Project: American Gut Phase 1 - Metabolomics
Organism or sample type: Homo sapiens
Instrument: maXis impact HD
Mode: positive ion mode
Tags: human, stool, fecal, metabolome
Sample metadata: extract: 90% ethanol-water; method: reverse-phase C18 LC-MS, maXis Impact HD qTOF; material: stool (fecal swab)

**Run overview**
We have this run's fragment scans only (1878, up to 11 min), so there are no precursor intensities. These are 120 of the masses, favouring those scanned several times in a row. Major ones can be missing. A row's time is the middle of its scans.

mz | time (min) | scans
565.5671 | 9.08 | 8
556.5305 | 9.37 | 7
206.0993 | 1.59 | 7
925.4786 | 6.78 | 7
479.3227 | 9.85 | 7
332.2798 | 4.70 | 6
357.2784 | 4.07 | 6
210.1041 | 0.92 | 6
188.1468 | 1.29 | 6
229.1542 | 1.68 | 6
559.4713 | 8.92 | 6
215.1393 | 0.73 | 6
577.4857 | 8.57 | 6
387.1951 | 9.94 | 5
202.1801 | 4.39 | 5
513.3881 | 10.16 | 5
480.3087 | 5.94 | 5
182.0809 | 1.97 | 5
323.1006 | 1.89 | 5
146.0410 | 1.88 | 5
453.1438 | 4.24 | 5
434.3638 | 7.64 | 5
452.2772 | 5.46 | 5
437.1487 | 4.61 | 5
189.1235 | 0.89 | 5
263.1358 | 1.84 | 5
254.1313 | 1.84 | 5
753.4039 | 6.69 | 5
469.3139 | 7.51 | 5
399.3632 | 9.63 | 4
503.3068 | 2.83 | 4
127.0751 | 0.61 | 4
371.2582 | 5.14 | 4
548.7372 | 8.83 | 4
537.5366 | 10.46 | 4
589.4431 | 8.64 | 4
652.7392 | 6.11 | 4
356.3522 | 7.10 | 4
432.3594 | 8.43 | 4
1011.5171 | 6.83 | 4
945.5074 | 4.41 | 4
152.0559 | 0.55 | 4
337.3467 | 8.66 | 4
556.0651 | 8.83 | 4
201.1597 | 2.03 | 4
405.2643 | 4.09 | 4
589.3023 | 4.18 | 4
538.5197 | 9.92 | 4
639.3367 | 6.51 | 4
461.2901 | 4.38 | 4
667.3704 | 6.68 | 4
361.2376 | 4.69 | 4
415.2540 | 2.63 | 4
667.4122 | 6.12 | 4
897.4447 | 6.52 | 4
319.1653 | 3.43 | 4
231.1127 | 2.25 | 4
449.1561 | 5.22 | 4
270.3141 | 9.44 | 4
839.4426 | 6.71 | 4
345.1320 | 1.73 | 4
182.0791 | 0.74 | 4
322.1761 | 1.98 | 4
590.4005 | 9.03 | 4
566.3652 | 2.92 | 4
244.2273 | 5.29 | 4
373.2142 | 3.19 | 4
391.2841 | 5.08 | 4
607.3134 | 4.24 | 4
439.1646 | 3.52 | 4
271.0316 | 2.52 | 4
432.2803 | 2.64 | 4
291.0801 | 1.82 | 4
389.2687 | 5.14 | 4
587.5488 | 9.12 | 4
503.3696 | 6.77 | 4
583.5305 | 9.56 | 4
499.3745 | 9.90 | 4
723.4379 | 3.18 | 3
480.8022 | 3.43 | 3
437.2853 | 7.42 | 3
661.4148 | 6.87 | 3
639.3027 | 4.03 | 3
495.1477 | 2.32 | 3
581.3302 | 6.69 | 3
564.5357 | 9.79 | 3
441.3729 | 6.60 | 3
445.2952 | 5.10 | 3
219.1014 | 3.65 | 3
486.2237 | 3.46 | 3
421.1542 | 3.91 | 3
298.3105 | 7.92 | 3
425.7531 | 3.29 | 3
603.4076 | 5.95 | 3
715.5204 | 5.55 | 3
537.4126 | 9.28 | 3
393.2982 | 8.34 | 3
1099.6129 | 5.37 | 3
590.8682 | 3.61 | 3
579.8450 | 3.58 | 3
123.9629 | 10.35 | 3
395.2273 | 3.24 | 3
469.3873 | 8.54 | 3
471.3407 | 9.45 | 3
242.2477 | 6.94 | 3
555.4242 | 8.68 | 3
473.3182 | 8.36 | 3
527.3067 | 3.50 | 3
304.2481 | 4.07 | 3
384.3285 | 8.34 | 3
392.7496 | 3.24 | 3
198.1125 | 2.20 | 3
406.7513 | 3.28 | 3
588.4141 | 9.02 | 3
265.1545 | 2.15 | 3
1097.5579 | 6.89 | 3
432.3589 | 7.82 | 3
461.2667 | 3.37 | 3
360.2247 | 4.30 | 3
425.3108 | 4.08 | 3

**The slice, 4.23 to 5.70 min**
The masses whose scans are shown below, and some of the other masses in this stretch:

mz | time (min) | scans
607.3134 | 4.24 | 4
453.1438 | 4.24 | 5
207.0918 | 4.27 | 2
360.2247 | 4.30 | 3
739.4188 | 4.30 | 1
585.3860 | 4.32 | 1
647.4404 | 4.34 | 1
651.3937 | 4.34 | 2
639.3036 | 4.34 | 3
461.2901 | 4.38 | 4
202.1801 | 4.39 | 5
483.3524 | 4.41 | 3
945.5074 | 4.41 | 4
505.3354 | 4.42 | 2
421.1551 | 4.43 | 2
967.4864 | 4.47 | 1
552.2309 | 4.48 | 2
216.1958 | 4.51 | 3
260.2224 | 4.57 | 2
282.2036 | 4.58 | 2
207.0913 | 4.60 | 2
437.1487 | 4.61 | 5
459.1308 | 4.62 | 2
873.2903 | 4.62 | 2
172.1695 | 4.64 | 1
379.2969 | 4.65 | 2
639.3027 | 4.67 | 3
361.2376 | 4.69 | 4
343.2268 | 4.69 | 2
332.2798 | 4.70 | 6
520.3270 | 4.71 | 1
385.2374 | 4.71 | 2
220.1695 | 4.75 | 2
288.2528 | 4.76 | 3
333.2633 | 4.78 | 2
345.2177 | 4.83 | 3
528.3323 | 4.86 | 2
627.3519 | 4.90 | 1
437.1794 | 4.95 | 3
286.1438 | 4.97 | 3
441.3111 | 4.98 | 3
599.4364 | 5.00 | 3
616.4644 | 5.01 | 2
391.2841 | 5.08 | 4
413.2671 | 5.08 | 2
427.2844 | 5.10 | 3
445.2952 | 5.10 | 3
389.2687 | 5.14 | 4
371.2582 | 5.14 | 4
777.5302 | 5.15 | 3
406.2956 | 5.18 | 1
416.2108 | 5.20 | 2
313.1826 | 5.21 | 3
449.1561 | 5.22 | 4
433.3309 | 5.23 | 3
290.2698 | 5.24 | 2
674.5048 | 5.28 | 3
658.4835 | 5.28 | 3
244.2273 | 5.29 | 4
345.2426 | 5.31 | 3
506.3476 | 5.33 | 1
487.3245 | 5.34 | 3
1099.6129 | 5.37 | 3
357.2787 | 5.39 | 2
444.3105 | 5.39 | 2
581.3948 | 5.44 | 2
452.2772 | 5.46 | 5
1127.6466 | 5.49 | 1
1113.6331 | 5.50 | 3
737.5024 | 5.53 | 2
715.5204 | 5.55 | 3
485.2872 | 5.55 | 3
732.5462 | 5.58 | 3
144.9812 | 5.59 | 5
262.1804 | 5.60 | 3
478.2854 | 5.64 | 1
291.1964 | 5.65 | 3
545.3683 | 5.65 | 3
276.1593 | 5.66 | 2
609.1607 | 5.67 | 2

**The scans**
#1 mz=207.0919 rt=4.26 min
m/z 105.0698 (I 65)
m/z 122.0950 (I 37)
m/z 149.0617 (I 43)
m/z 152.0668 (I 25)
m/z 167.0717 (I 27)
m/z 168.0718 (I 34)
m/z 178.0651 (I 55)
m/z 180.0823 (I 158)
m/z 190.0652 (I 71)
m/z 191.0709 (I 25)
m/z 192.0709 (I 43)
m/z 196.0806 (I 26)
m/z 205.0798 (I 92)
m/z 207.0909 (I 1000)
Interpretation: The ion is C14H11N2+. A better scan would help confirm this.

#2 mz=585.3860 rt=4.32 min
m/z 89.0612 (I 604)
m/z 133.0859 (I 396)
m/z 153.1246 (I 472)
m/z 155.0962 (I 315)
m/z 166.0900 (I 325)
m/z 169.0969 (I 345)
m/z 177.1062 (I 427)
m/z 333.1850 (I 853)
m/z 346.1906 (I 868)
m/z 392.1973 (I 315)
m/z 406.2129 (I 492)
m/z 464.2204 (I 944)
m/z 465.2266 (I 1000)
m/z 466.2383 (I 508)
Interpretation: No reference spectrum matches. Formula: undetermined. Small ions: 169.0969 C8H13N2O2+, 133.0859 C6H13O3+.

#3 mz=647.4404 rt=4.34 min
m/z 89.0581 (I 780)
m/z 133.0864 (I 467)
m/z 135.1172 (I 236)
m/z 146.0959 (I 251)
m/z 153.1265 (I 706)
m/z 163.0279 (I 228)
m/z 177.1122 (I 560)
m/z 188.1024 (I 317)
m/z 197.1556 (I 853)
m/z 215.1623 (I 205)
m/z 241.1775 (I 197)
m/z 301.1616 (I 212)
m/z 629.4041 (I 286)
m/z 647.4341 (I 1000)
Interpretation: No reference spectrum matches. Formula: undetermined. Small ions: 146.0959 C10H12N+.

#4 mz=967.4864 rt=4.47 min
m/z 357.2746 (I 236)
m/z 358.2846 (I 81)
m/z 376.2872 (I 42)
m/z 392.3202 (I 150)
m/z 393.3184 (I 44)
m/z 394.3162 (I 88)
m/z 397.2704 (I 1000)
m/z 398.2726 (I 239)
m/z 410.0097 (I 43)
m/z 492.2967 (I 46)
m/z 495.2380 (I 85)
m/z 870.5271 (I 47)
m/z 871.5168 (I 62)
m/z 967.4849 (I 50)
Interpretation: The ion is C48H80NaO14S2+.
Peaks:
m/z 357.2746 C22H38NaO2+
m/z 397.2704 C24H38NaO3+
m/z 967.4849 precursor

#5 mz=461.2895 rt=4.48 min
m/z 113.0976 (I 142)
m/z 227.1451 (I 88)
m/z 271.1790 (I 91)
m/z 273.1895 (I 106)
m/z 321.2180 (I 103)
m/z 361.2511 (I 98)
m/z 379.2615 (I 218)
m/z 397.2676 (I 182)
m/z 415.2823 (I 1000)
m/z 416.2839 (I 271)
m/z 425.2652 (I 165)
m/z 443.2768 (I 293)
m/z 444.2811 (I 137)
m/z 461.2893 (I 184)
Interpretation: The ion is C27H41O6+.
Peaks:
m/z 361.2511 C26H33O+
m/z 379.2615 C26H35O2+
m/z 415.2823 C26H39O4+ loss of CH2O2
m/z 425.2652 C27H37O4+ loss of 2 H2O
m/z 443.2768 C27H39O5+ loss of H2O
m/z 461.2893 precursor

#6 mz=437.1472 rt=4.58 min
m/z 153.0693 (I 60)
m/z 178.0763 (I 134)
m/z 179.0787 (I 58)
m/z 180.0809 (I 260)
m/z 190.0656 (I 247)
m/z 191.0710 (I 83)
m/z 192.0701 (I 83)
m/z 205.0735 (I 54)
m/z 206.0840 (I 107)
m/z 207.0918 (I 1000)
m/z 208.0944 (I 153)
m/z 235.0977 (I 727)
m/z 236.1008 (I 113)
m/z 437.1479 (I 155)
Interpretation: Putatively Losartan carboxylic acid (C22H21ClN6O2, [M+H]+): CCCCc1nc(Cl)c(C(=O)O)n1Cc1ccc(-c2ccccc2-c2nn[nH]n2)cc1 No standard was run, so an isomer is possible. Compound class: Benzenoids / Benzene and substituted derivatives.
Peaks:
m/z 153.0693 C12H9+
m/z 178.0763 C14H10+•
m/z 180.0809 C13H10N+
m/z 205.0735 C8H14ClN2O2+
m/z 437.1479 precursor

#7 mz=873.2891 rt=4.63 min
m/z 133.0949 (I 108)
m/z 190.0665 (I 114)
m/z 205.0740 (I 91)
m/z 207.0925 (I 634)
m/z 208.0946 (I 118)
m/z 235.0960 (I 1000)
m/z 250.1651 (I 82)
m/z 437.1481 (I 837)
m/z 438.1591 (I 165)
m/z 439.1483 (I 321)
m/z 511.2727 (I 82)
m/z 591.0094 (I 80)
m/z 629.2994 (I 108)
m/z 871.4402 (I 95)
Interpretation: Comes out with scan 6, and the two masses fit one molecule, C22H21ClN6O2, as [M+H]+ there and [2M+H]+ here. The ion is then C44H43Cl2N12O4+.
Peaks:
m/z 205.0740 C8H14ClN2O2+
m/z 207.0925 C13H16Cl+
m/z 250.1651 C12H20N5O+

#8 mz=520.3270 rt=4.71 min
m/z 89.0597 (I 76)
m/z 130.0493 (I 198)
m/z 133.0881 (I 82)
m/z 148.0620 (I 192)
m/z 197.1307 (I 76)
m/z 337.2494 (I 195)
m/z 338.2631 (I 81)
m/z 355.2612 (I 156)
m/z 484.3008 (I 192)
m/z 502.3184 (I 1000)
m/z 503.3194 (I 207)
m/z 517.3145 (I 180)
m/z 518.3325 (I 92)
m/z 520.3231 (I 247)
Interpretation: The ion is C29H46NO7+.

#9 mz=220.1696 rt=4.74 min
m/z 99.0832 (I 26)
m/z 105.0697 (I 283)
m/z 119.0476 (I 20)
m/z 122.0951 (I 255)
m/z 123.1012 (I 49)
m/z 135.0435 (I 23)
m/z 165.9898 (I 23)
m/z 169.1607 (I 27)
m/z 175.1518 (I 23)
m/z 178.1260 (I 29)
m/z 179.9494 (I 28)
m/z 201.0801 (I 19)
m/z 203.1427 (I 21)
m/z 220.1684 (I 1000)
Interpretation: The ion is C14H22NO+. Another ion of the same compound would help confirm this.
Peaks:
m/z 105.0697 C8H9+ loss of C6H13NO
m/z 122.0951 C8H12N+ loss of C6H10O
m/z 203.1427 C14H19O+ loss of NH3
m/z 220.1684 precursor

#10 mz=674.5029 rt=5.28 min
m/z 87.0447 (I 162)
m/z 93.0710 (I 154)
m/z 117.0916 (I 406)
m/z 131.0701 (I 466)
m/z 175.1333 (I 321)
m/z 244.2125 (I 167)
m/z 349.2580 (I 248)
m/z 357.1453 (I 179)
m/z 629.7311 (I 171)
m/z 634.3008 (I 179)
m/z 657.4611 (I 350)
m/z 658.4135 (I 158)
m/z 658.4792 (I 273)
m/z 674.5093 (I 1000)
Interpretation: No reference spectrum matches. Formula: undetermined. Small ions: 131.0701 C6H11O3+.

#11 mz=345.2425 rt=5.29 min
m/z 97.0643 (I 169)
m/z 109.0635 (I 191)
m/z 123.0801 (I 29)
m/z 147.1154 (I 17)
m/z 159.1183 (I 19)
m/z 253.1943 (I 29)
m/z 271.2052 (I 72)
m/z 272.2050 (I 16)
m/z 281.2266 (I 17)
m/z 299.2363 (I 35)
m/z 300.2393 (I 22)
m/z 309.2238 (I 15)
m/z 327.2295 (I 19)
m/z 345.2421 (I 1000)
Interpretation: C22H33O3+; most likely C22H32O3 as [M+H]+. No structure assigned. A better scan would help confirm this.
Peaks:
m/z 97.0643 C6H9O+
m/z 109.0635 C7H9O+
m/z 123.0801 C8H11O+
m/z 147.1154 C11H15+ loss of C11H18O3
m/z 253.1943 C19H25+ loss of C3H8O3
m/z 271.2052 C19H27O+ loss of C3H6O2
m/z 281.2266 C21H29+ loss of CH2O2 + H2O
m/z 299.2363 C21H31O+ loss of CH2O2
m/z 327.2295 C22H31O2+ loss of H2O
m/z 345.2421 precursor
Ranked candidates for C22H32O3 [M+H]+:
3-oxo-23,24-bisnor-4-cholenoate, CC(C(=O)O)C1CCC2C3CCC4=CC(=O)CCC4(C)C3CCC12C 8%
CCC12CCC3C(CCC4=CC(=O)CCC43C)C1CCC2(O)C(C)=O 5%
CC12CCC(=O)C=C1CCC1C2CCC2(C)C1CCC21CCC(O)O1 5%
CC(=O)C1(CO)CCC2C3CCC4=CC(=O)CCC4(C)C3CCC21C 4%
something else 78%

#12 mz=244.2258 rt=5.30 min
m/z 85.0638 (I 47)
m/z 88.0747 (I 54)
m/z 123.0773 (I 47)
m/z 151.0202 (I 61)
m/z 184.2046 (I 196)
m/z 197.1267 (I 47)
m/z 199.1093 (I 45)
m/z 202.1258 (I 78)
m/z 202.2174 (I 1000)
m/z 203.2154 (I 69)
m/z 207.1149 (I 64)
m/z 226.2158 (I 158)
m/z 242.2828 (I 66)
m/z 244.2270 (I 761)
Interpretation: The ion is C14H30NO2+. A better scan would help confirm this.

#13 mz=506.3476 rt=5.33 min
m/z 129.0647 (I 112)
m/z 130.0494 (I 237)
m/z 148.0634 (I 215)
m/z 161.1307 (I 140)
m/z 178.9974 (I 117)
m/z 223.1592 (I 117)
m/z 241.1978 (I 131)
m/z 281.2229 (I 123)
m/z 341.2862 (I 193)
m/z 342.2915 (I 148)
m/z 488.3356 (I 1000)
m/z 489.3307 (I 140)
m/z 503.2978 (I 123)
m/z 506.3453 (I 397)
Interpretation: Best ion formula, uncertain: C29H48NO6+.

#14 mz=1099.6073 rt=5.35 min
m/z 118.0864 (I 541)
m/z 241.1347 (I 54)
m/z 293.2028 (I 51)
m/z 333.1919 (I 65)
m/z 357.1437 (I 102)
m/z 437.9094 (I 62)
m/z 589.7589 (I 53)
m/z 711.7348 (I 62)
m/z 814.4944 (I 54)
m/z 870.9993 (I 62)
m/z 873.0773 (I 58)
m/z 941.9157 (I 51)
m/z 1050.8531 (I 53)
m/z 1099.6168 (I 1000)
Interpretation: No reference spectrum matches. Formula: undetermined. Small ions: 118.0864 C5H12NO2+.

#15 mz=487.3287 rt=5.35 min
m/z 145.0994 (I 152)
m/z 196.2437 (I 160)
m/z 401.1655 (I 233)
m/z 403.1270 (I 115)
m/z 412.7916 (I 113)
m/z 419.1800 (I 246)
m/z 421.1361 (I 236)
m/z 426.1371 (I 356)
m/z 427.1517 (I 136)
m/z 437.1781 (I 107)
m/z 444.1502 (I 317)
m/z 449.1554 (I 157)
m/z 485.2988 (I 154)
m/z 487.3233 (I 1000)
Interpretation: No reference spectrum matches. Formula: undetermined.

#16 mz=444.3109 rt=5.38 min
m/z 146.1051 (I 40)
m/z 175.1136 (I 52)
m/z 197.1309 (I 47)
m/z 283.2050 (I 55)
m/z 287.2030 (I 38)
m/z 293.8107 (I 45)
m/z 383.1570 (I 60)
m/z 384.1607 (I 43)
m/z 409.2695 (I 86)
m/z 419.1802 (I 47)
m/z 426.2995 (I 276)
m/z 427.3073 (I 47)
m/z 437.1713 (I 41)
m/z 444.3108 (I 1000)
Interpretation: Best ion formula, uncertain: C27H42NO4+.

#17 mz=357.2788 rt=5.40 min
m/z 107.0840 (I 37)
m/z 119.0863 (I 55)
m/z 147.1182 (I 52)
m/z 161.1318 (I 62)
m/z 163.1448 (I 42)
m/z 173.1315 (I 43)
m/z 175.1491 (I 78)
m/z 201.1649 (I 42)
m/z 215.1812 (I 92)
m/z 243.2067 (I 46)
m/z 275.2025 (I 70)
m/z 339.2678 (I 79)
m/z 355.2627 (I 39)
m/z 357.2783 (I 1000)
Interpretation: The ion is C24H37O2+.

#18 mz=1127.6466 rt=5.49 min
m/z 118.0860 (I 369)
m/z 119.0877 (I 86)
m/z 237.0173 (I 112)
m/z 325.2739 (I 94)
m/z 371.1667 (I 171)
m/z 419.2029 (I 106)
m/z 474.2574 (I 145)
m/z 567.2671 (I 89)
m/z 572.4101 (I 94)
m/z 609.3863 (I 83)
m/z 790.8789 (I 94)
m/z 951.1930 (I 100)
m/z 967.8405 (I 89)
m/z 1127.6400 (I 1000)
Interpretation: Best ion formula, uncertain: C60H96NaO18+.

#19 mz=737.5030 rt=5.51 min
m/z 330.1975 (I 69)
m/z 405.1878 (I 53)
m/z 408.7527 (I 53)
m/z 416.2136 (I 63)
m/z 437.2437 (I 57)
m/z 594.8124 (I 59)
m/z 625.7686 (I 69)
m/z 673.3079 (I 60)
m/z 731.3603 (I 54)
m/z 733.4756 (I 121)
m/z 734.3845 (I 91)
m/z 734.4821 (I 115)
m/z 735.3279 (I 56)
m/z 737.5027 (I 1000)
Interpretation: The ion is C36H74NaO13+. Another ion of the same compound would help confirm this.

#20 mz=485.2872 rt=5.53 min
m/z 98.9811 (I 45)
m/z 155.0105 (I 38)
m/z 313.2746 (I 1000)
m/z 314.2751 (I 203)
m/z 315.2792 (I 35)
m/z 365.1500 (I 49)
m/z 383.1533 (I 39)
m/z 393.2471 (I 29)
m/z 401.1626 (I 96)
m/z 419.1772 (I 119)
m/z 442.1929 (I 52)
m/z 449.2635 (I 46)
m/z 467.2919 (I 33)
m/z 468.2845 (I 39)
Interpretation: The ion is C22H46O9P+. A better scan would help confirm this.

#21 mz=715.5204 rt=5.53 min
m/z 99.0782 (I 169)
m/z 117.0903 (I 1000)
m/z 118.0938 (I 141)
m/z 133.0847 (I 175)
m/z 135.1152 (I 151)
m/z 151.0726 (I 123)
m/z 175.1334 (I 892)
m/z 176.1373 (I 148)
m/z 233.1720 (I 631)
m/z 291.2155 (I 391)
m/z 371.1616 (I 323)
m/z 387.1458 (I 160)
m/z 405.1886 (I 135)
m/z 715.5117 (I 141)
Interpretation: [M+H]+ of C36H74O13, probably PPG (12), CC(O)COC(C)COC(C)COC(C)COC(C)COC(C)COC(C)COC(C)COC(C)COC(C)COC(C)COC(C)CO.

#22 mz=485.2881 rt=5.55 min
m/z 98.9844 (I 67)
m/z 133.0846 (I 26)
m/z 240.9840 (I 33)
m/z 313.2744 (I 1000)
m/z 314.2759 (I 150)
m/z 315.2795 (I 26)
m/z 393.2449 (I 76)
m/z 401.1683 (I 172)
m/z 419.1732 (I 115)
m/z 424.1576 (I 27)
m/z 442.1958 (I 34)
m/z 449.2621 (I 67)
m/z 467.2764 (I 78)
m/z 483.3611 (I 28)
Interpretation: The ion is C22H46O9P+. A better scan would help confirm this.

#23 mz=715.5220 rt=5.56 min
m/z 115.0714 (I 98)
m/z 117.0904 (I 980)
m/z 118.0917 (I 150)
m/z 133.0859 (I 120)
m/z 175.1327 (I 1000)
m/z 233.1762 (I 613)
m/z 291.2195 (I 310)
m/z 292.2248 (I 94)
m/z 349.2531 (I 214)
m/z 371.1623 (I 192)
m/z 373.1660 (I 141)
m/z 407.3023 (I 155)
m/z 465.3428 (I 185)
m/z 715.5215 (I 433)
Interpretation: [M+H]+ of C36H74O13, probably PPG (12), CC(O)COC(C)COC(C)COC(C)COC(C)COC(C)COC(C)COC(C)COC(C)COC(C)COC(C)COC(C)CO. Likely class: Organooxygen compounds. A better scan would help confirm this.
Peaks:
m/z 117.0904 C6H13O2+
m/z 133.0859 C6H13O3+
m/z 175.1327 C9H19O3+
m/z 715.5215 precursor
Ranked candidates for C36H74O13 [M+H]+:
PPG (12), CC(O)COC(C)COC(C)COC(C)COC(C)COC(C)COC(C)COC(C)COC(C)COC(C)COC(C)COC(C)CO 78%
something else 22%

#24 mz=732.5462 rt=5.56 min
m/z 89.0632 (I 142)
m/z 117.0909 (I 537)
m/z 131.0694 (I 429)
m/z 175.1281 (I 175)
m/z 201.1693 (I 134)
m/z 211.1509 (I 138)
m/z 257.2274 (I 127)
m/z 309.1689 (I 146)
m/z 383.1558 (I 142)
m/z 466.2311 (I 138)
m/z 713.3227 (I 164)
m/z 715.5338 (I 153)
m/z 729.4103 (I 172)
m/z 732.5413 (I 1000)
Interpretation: Appears at about the same time as scan 21, and together they fit one molecule, C36H74O13, as [M+H]+ there and [M+NH4]+ here. So this ion is probably C36H78NO13+.

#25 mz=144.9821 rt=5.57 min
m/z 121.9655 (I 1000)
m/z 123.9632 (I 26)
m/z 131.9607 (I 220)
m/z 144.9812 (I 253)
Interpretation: Reads as inorganic or metal-containing ion.

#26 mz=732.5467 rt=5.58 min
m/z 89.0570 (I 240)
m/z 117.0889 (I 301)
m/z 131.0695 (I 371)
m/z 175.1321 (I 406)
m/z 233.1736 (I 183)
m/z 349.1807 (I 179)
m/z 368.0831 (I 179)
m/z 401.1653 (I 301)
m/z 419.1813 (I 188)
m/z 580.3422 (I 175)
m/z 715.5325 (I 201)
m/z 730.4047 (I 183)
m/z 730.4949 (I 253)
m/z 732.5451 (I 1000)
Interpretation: Elutes with scan 21, and together they fit one molecule, C36H74O13, as [M+H]+ there and [M+NH4]+ here. The ion is then C36H78NO13+.

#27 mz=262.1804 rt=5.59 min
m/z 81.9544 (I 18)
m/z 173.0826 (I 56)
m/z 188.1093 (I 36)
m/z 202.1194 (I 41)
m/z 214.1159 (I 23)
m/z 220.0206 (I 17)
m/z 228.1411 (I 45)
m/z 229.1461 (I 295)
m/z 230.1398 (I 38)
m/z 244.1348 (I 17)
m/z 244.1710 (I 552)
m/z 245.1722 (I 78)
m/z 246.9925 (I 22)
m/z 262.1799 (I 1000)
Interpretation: Best ion formula, uncertain: C16H24NO2+. A better scan would help confirm this.

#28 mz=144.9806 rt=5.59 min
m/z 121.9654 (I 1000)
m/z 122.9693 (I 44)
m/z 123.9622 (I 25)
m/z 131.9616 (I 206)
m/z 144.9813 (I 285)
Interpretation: Reads as inorganic or metal-containing ion.

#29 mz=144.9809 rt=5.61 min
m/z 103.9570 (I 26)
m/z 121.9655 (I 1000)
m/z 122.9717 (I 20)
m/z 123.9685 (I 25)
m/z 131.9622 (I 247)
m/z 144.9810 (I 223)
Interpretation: Reads as inorganic or metal-containing ion.

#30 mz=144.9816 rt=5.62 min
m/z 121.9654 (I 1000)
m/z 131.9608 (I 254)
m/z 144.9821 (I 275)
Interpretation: Reads as inorganic or metal-containing ion.

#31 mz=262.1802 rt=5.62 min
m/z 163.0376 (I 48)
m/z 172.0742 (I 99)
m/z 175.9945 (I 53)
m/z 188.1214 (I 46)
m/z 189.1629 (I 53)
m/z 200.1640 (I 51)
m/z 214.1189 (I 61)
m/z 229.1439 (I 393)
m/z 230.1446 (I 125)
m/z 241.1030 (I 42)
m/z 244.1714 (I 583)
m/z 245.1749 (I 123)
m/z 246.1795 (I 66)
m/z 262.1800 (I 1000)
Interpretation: The ion is C16H24NO2+. A better scan would help confirm this.

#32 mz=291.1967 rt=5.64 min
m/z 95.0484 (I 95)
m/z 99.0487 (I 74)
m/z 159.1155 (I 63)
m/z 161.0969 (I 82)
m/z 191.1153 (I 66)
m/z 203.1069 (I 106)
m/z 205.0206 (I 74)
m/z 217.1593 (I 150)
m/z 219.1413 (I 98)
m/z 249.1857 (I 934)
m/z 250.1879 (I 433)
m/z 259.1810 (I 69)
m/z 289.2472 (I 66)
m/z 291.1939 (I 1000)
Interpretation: Best ion formula, uncertain: C18H27O3+. A better scan would help confirm this.

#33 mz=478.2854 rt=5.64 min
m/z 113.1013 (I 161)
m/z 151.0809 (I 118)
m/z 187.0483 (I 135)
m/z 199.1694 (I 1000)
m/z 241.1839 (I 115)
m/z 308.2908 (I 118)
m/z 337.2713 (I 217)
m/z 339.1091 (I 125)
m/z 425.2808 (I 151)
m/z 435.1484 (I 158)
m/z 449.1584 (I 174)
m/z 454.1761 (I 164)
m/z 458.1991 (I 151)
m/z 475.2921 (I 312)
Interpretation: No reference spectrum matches. Formula: undetermined.

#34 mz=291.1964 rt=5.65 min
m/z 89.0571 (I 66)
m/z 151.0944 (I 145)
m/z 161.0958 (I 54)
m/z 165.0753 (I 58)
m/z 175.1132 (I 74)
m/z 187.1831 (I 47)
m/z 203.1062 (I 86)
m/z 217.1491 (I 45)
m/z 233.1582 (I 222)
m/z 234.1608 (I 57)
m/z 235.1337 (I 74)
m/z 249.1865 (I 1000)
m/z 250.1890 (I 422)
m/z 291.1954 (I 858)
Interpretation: Best ion formula, uncertain: C18H27O3+. A better scan would help confirm this.

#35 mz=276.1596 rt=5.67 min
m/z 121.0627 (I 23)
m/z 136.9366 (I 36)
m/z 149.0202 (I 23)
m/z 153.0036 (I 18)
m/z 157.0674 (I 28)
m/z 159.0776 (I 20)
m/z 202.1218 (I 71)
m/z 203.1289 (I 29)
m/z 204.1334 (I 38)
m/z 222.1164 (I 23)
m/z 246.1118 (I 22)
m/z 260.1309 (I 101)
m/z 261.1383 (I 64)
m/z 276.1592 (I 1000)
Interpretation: The ion is C16H22NO3+. A better scan would help confirm this.

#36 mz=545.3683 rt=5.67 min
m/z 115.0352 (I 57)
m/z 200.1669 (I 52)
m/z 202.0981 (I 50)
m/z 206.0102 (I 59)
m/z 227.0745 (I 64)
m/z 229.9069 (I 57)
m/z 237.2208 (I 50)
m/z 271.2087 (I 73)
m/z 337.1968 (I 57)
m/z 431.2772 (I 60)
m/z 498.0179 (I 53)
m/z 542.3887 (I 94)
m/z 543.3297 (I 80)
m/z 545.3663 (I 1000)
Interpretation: Best ion formula, uncertain: C27H54NaO9+. Another ion of the same compound would help confirm this.

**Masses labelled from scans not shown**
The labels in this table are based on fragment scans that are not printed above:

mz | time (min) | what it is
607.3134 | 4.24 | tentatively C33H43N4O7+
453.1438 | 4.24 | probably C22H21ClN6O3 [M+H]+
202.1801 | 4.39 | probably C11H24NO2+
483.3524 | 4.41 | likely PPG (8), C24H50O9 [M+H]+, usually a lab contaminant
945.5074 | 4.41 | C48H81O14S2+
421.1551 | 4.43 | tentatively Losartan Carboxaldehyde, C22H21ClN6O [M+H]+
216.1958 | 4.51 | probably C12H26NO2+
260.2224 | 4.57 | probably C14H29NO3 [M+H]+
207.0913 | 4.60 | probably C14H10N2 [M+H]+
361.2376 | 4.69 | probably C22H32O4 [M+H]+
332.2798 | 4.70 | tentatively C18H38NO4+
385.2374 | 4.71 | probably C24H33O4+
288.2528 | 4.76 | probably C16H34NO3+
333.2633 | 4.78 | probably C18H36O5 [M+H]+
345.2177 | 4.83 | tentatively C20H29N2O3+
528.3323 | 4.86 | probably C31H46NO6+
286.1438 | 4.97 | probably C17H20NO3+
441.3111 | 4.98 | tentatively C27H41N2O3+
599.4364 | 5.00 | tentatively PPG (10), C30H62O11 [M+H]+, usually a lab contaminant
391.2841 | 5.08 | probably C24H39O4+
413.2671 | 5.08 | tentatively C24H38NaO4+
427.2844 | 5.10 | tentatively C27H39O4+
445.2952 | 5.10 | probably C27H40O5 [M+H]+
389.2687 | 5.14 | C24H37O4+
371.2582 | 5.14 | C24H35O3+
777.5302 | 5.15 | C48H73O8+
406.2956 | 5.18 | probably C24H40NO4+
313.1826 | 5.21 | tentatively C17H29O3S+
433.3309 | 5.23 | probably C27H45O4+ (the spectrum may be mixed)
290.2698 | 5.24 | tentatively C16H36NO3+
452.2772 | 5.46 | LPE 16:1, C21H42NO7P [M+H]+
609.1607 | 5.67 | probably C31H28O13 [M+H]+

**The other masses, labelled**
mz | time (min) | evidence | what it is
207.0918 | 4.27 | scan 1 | probably C14H11N2+
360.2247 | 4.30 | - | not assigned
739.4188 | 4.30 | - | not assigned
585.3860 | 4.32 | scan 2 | not assigned
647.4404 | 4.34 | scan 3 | not assigned
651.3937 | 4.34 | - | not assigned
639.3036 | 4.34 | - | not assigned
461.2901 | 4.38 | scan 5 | C27H41O6+
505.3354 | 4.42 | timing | probably [M+Na]+ of the molecule that gives 483.3524 (likely PPG (8)), usually a lab contaminant
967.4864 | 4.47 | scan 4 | C48H80NaO14S2+
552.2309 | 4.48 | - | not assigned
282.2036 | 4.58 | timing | probably [M+Na]+ of the molecule that gives 260.2224 (C14H29NO3)
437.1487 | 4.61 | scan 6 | putatively Losartan carboxylic acid, C22H21ClN6O2 [M+H]+
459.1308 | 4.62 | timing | probably [M+Na]+ of the molecule that gives 437.1487 (putatively Losartan carboxylic acid)
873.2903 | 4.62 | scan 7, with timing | probably [2M+H]+ of the molecule that gives 437.1487 (putatively Losartan carboxylic acid)
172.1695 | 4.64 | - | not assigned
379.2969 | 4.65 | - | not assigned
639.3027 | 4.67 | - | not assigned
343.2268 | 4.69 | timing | probably [M+H-H2O]+ of the molecule that gives 361.2376 (C22H32O4)
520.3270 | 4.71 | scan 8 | probably C29H46NO7+
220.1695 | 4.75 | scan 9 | probably C14H22NO+
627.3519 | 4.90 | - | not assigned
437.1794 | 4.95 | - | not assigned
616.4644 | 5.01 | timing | probably [M+NH4]+ of the molecule that gives 599.4364 (tentatively PPG (10)), usually a lab contaminant
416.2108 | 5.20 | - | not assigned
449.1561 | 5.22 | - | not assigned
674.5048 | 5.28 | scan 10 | not assigned
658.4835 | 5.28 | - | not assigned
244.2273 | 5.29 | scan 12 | probably C14H30NO2+
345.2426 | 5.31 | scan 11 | probably C22H32O3 [M+H]+
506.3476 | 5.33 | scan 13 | tentatively C29H48NO6+
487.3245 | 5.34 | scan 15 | not assigned
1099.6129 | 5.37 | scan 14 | not assigned
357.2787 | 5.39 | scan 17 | probably C24H37O2+
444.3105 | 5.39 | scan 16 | tentatively C27H42NO4+
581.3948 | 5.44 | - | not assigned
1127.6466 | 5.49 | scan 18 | tentatively C60H96NaO18+
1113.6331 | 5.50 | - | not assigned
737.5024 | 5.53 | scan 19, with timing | probably [M+Na]+ of the molecule that gives 715.5204 (likely PPG (12)), usually a lab contaminant
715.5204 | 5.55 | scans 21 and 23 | likely PPG (12), C36H74O13 [M+H]+, usually a lab contaminant
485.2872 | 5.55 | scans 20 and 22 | probably C22H46O9P+
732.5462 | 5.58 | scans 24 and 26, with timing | probably [M+NH4]+ of the molecule that gives 715.5204 (likely PPG (12)), usually a lab contaminant
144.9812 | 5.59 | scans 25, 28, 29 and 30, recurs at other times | probably an inorganic or metal-containing ion (perhaps background, or a peak's tail)
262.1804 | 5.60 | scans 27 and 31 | tentatively C16H24NO2+
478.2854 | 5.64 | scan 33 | not assigned
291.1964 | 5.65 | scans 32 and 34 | tentatively C18H27O3+
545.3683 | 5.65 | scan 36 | tentatively C27H54NaO9+
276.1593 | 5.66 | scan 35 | probably C16H22NO3+

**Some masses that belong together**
- At 4.41 min, 2 masses probably come from one molecule, likely PPG (8) (C24H50O9), usually a lab contaminant: 483.3524 [M+H]+ and 505.3354 [M+Na]+.
- At 4.57 min, 2 masses probably come from one molecule, C14H29NO3: 260.2224 [M+H]+ and 282.2036 [M+Na]+.
- At 4.61 min, 3 masses probably come from one molecule, putatively Losartan carboxylic acid (C22H21ClN6O2): 437.1487 [M+H]+, 459.1308 [M+Na]+ and 873.2903 [2M+H]+.
- At 4.69 min, 2 masses probably come from one molecule, C22H32O4: 361.2376 [M+H]+ and 343.2268 [M+H-H2O]+.
- At 5.00 min, 2 masses probably come from one molecule, tentatively PPG (10) (C30H62O11), usually a lab contaminant: 599.4364 [M+H]+ and 616.4644 [M+NH4]+.
- At 5.55 min, 3 masses probably come from one molecule, likely PPG (12) (C36H74O13), usually a lab contaminant: 715.5204 [M+H]+, 737.5024 [M+Na]+ and 732.5462 [M+NH4]+.